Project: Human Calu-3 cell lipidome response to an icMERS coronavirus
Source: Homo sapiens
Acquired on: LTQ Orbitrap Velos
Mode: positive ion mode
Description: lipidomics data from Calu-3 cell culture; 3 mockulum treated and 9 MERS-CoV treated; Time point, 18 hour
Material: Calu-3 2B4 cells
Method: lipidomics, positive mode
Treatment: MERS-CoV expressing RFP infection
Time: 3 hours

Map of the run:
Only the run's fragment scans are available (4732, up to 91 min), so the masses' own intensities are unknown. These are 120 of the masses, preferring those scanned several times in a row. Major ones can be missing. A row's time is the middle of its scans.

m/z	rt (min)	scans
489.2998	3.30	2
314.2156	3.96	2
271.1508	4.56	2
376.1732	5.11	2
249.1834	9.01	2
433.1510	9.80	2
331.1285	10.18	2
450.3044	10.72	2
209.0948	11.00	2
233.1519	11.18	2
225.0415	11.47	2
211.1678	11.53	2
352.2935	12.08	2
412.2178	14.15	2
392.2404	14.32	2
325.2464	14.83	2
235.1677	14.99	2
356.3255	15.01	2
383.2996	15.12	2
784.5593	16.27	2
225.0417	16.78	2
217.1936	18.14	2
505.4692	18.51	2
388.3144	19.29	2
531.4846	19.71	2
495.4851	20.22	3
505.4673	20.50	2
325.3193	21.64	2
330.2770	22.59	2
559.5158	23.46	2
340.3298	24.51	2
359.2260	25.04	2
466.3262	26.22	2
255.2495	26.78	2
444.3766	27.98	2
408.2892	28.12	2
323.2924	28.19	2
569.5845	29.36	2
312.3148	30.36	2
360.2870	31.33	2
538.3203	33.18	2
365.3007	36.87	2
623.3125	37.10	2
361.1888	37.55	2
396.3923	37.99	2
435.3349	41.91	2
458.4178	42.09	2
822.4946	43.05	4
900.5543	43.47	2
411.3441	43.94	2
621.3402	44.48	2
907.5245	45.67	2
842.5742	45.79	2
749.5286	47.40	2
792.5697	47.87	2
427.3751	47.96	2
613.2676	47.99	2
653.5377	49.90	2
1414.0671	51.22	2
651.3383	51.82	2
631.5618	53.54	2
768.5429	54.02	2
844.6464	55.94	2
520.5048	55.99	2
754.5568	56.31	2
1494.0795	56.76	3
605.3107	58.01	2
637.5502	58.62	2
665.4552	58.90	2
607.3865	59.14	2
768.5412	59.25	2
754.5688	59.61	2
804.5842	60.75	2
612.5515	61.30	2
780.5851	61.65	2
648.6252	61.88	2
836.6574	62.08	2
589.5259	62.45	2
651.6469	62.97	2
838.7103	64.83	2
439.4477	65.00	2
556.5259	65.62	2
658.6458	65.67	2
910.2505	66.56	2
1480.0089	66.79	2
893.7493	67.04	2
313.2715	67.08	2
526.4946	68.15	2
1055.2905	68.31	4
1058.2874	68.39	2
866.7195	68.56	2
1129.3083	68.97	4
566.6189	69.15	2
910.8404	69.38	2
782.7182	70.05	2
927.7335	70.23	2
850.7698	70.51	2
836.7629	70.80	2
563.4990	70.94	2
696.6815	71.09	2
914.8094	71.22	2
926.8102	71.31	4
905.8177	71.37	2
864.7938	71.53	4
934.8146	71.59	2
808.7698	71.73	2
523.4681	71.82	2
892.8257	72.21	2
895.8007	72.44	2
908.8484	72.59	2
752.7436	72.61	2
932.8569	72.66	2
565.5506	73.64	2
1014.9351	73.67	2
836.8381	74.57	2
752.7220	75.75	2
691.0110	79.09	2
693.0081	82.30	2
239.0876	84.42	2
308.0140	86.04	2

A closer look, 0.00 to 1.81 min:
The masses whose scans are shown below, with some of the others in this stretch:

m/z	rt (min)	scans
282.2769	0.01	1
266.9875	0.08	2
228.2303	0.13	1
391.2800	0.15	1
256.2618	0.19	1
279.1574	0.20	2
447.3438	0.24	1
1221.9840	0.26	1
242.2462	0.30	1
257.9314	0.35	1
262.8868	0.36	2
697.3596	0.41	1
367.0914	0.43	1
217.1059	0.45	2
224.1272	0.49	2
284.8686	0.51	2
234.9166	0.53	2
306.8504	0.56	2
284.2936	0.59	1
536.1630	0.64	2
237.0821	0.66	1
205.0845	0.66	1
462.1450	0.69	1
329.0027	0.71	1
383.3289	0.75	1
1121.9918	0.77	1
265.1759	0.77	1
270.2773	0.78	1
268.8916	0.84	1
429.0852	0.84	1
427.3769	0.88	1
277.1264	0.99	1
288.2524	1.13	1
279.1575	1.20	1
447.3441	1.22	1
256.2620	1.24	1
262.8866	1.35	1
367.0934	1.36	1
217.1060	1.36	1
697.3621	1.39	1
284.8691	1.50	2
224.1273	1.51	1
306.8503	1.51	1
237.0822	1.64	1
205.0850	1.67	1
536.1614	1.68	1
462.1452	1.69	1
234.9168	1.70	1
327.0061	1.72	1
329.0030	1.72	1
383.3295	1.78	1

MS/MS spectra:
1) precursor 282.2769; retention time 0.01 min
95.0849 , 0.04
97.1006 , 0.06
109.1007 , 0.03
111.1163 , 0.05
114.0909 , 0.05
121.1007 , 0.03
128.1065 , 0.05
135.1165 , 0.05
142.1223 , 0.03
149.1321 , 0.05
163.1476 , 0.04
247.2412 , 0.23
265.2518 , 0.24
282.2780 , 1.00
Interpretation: Tentatively the lipid FA 18:1 amide (C18H35NO, [M+H]+).
Peaks: 282.2780 precursor; 265.2518 C18H33O+; 247.2412 C18H31+; 149.1321 C11H17+; 142.1223 C8H16NO+; 135.1165 C10H15+; 128.1065 C7H14NO+; 121.1007 C9H13+; 114.0909 C6H12NO+; 111.1163 C8H15+; 109.1007 C8H13+; 97.1006 C7H13+; 95.0849 C7H11+

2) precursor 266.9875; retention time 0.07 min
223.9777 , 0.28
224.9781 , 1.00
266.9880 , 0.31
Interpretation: Likely inorganic or metal-containing ion.

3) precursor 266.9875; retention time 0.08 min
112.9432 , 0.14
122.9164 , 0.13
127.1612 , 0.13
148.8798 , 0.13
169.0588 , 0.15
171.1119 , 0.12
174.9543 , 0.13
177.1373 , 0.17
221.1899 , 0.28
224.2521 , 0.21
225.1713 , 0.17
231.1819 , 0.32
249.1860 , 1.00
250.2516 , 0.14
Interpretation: Likely inorganic or metal-containing ion. This scan alone may not settle the call.

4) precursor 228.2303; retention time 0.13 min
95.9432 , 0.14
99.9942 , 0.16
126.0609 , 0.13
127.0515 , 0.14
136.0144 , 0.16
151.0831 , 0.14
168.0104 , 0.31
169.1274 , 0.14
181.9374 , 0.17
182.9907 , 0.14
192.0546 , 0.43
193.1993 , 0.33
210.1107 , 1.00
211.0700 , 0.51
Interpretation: Ion formula probably C14H30NO+. This scan alone may not settle the call. Much of the strong signal is not assigned to this ion.

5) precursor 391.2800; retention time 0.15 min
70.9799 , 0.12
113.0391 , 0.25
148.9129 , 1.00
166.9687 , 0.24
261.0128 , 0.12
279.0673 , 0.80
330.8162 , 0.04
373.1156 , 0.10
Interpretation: Ion formula probably C24H39O4+. This scan alone may not settle the call. Much of the strong signal is not assigned to this ion.

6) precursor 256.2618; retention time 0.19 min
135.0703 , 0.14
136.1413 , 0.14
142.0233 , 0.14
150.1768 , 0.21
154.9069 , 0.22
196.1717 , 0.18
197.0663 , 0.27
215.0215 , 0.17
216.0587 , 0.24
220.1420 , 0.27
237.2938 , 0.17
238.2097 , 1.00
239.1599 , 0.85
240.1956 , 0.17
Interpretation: Ion formula probably C16H34NO+. Much of the strong signal is not assigned to this ion.

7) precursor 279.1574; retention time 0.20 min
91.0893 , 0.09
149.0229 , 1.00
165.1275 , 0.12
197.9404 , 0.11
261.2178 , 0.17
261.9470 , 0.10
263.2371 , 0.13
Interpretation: Ion C16H23O4+, likely [M+H]+ of C16H22O4; structure open.
Peaks: 165.1275 C11H17O+; 149.0229 C8H5O3+
Possible structures for C16H22O4 [M+H]+ (probability): 19% Diisobutyl phthalate, CC(C)COC(=O)c1ccccc1C(=O)OCC(C)C; 7% Octyl hydrogen phthalate, CCCCCCCCOC(=O)c1ccccc1C(=O)O; 6% Dibutyl phthalate, CCCCOC(=O)c1ccccc1C(=O)OCCCC; 68% none of these

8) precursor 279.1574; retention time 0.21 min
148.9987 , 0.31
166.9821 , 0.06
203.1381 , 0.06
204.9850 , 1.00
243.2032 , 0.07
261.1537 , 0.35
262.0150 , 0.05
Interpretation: Composition C16H23O4+; not identified further. This scan alone may not settle the call. Much of the strong signal is not assigned to this ion.

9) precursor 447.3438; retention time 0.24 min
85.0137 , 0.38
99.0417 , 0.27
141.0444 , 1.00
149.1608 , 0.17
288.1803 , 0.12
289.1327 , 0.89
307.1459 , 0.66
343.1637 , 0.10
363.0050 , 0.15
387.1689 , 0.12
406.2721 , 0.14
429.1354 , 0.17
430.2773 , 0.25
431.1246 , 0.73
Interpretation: Composition C28H47O4+; not identified further. This scan alone may not settle the call. Much of the strong signal is not assigned to this ion.

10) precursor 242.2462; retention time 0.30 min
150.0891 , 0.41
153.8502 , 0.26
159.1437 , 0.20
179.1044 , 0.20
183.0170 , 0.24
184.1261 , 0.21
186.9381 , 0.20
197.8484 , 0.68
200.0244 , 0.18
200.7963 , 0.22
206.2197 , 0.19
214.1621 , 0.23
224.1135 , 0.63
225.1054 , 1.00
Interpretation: Ion formula probably C15H32NO+. This scan alone may not settle the call. Much of the strong signal is not assigned to this ion.

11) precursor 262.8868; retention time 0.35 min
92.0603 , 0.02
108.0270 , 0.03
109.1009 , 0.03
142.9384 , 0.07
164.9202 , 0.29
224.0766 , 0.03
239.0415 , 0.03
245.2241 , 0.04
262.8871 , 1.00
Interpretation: Likely inorganic or metal-containing ion. This scan alone may not settle the call.

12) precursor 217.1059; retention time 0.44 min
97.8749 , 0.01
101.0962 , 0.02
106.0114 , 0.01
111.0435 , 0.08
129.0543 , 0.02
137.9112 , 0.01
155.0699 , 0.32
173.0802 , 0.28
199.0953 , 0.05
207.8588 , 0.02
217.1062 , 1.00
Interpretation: Ion formula probably C10H17O5+. This spectrum alone may not be enough to confirm it.
Peaks: 217.1062 precursor; 199.0953 C10H15O4+; 173.0802 C8H13O4+; 155.0699 C8H11O3+; 129.0543 C6H9O3+; 111.0435 C6H7O2+; 101.0962 C6H13O+
Possible structures (probability): 7% bis(2-hydroxyethyl) hexanedioate, O=C(CCCCC(=O)OCCO)OCCO as [M+H-H2O]+; 7% Lactone G (AA-DEG), O=C1CCCCC(=O)OCCOCCO1 as [M+H]+; 5% 6-[2-(2-hydroxyethoxy)ethoxy]-6-oxohexanoic acid, O=C(O)CCCCC(=O)OCCOCCO as [M+H-H2O]+; 81% none of these

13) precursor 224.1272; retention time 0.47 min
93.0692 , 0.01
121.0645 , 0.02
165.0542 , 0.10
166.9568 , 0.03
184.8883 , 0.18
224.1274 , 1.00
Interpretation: Ion formula probably C12H18NO3+. This spectrum alone may not be enough to confirm it.

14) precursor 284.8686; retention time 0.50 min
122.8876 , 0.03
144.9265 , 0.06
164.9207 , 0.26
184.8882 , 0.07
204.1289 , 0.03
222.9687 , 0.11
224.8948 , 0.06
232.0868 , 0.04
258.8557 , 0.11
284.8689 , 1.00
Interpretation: Likely inorganic or metal-containing ion.

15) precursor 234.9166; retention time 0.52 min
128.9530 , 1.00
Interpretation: Likely inorganic or metal-containing ion.

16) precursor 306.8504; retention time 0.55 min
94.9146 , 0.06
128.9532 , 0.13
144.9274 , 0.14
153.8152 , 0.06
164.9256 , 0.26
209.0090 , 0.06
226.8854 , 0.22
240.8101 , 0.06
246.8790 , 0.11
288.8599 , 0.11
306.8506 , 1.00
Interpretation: Likely inorganic or metal-containing ion.

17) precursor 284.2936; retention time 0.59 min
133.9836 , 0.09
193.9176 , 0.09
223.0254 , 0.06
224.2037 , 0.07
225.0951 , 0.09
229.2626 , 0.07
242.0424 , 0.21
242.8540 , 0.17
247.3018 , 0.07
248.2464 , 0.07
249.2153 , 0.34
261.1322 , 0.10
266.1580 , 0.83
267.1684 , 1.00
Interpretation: Ion formula probably C18H38NO+. This scan alone may not settle the call. Much of the strong signal is not assigned to this ion.

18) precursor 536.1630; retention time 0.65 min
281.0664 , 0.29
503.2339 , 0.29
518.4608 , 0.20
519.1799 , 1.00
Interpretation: Likely siloxane background ion. This scan alone may not settle the call.

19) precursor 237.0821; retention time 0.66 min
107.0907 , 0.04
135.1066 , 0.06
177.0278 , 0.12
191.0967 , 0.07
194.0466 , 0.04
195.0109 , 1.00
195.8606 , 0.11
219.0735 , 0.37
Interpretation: Likely inorganic or metal-containing ion. This scan alone may not settle the call.

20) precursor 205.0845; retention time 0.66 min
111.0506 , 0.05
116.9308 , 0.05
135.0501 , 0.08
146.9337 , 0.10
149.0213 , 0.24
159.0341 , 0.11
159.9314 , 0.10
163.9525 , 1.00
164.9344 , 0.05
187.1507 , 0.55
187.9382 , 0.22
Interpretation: Ion formula probably C12H13O3+. Much of the strong signal is not assigned to this ion.

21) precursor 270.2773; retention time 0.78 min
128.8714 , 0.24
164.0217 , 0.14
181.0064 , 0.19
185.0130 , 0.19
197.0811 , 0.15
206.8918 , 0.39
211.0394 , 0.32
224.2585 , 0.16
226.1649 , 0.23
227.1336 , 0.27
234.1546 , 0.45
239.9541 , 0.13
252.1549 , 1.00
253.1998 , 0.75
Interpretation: Ion formula probably C17H36NO+. Much of the strong signal is not assigned to this ion.

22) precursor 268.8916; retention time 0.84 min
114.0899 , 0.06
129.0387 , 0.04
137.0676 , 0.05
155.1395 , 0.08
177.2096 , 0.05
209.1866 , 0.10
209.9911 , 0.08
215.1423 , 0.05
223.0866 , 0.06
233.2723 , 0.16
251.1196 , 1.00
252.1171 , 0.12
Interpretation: Likely inorganic or metal-containing ion. This scan alone may not settle the call.

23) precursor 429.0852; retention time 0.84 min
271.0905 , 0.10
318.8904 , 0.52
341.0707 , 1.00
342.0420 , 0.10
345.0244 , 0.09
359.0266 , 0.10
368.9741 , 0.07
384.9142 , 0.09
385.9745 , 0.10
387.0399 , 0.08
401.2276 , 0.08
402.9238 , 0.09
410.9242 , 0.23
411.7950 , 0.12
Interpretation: Likely siloxane background ion. This scan alone may not settle the call.

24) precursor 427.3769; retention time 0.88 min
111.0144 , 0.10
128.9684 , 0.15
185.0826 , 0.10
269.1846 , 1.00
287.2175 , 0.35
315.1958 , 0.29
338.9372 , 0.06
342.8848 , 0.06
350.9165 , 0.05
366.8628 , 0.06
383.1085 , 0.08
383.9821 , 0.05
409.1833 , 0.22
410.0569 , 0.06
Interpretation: Ion formula probably C26H51O4+. This scan alone may not settle the call. Much of the strong signal is not assigned to this ion.

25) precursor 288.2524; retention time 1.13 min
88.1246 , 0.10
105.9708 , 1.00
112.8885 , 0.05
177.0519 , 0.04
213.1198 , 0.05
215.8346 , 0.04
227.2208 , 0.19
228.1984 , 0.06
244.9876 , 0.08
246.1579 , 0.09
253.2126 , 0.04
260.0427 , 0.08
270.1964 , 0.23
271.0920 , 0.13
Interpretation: Ion formula probably C16H34NO3+. This scan alone may not settle the call. Much of the strong signal is not assigned to this ion.

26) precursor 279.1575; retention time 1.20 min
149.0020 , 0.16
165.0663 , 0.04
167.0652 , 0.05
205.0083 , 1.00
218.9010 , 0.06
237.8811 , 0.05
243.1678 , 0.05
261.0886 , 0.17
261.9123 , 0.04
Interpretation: Ion formula probably C16H23O4+. This scan alone may not settle the call. Much of the strong signal is not assigned to this ion.

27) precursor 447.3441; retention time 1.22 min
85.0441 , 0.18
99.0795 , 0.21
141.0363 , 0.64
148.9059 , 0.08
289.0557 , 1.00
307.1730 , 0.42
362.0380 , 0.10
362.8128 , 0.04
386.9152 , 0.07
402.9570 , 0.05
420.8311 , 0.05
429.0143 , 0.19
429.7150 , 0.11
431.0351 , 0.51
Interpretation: Ion formula probably C28H47O4+. Much of the strong signal is not assigned to this ion.

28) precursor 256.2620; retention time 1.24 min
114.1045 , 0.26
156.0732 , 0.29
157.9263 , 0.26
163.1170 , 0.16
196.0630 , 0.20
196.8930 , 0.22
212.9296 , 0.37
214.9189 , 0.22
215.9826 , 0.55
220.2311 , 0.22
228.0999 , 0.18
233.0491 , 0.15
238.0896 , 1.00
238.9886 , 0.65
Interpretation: Ion formula probably C16H34NO+. This scan alone may not settle the call. Much of the strong signal is not assigned to this ion.

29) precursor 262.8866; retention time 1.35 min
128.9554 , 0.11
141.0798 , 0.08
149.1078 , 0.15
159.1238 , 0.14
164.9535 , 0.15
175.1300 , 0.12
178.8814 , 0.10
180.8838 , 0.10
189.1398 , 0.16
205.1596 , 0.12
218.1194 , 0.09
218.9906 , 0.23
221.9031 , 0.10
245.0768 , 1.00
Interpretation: Likely inorganic or metal-containing ion. This scan alone may not settle the call.

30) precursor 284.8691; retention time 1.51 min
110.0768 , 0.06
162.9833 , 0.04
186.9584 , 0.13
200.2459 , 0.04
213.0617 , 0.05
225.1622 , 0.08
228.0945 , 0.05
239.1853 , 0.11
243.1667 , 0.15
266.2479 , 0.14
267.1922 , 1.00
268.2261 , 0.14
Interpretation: Likely inorganic or metal-containing ion. This scan alone may not settle the call.

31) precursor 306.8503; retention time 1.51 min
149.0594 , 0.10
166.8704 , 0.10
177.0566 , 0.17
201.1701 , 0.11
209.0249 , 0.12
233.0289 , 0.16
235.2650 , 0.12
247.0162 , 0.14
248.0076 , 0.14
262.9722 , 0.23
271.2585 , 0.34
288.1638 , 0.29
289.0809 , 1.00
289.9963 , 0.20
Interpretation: Likely inorganic or metal-containing ion. This scan alone may not settle the call.

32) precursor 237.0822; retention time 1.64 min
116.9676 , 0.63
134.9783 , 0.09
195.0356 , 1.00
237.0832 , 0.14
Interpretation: Likely inorganic or metal-containing ion.

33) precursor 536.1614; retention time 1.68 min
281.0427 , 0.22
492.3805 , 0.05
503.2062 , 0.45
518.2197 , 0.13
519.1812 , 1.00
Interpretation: Likely siloxane background ion. This scan alone may not settle the call.

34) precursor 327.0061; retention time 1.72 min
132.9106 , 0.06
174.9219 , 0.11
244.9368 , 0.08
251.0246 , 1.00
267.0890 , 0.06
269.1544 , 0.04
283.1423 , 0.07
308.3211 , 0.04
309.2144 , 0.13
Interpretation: Composition C9H19Cl3O4P+; not identified further. This scan alone may not settle the call. Much of the strong signal is not assigned to this ion.

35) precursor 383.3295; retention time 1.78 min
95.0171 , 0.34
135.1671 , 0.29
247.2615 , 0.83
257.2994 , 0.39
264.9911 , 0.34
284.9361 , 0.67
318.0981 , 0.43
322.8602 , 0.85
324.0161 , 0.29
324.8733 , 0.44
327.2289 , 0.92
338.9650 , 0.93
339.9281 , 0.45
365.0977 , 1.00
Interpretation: No annotation.

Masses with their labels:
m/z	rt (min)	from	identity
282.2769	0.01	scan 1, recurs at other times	tentatively FA 18:1 amide, C18H35NO [M+H]+, usually a lab contaminant (perhaps background, or a peak's tail)
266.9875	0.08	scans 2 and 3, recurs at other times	probably an inorganic or metal-containing ion (perhaps background, or a peak's tail)
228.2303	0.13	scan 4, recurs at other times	tentatively C14H30NO+ (the spectrum may be mixed) (perhaps background, or a peak's tail)
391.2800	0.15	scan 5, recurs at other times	tentatively C24H39O4+ (the spectrum may be mixed) (perhaps background, or a peak's tail)
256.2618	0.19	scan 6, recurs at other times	tentatively C16H34NO+ (the spectrum may be mixed) (perhaps background, or a peak's tail)
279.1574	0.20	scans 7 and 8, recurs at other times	probably C16H22O4 [M+H]+ (perhaps background, or a peak's tail)
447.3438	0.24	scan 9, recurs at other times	probably C28H47O4+ (the spectrum may be mixed) (perhaps background, or a peak's tail)
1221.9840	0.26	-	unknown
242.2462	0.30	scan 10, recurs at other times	tentatively C15H32NO+ (the spectrum may be mixed) (perhaps background, or a peak's tail)
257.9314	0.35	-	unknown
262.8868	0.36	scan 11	probably an inorganic or metal-containing ion
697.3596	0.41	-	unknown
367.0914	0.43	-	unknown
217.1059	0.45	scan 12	tentatively C10H17O5+
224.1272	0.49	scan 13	tentatively C12H18NO3+
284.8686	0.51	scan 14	probably an inorganic or metal-containing ion
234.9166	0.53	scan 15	probably an inorganic or metal-containing ion
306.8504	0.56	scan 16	probably an inorganic or metal-containing ion
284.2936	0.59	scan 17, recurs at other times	tentatively C18H38NO+ (the spectrum may be mixed) (perhaps background, or a peak's tail)
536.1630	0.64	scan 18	probably a siloxane background ion
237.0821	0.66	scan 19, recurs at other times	probably an inorganic or metal-containing ion (perhaps background, or a peak's tail)
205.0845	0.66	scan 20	tentatively C12H13O3+ (the spectrum may be mixed)
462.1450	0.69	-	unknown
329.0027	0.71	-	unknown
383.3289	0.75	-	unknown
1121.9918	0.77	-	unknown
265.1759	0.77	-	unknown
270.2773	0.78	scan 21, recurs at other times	tentatively C17H36NO+ (the spectrum may be mixed) (perhaps background, or a peak's tail)
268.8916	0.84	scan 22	probably an inorganic or metal-containing ion
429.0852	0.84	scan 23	probably a siloxane background ion
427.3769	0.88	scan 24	tentatively C26H51O4+ (the spectrum may be mixed)
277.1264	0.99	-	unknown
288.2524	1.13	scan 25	tentatively C16H34NO3+ (the spectrum may be mixed)
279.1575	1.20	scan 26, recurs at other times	tentatively C16H23O4+ (the spectrum may be mixed) (perhaps background, or a peak's tail)
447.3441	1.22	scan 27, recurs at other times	tentatively C28H47O4+ (the spectrum may be mixed) (perhaps background, or a peak's tail)
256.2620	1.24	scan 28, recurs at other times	tentatively C16H34NO+ (the spectrum may be mixed) (perhaps background, or a peak's tail)
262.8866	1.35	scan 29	probably an inorganic or metal-containing ion
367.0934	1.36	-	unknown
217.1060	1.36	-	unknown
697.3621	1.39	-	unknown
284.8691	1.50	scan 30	probably an inorganic or metal-containing ion
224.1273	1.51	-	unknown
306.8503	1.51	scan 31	probably an inorganic or metal-containing ion
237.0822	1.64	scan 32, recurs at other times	probably an inorganic or metal-containing ion (perhaps background, or a peak's tail)
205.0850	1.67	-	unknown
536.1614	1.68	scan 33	probably a siloxane background ion
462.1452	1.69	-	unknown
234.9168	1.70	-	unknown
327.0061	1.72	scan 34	probably C9H19Cl3O4P+ (the spectrum may be mixed)
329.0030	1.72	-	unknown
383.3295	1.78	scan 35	unknown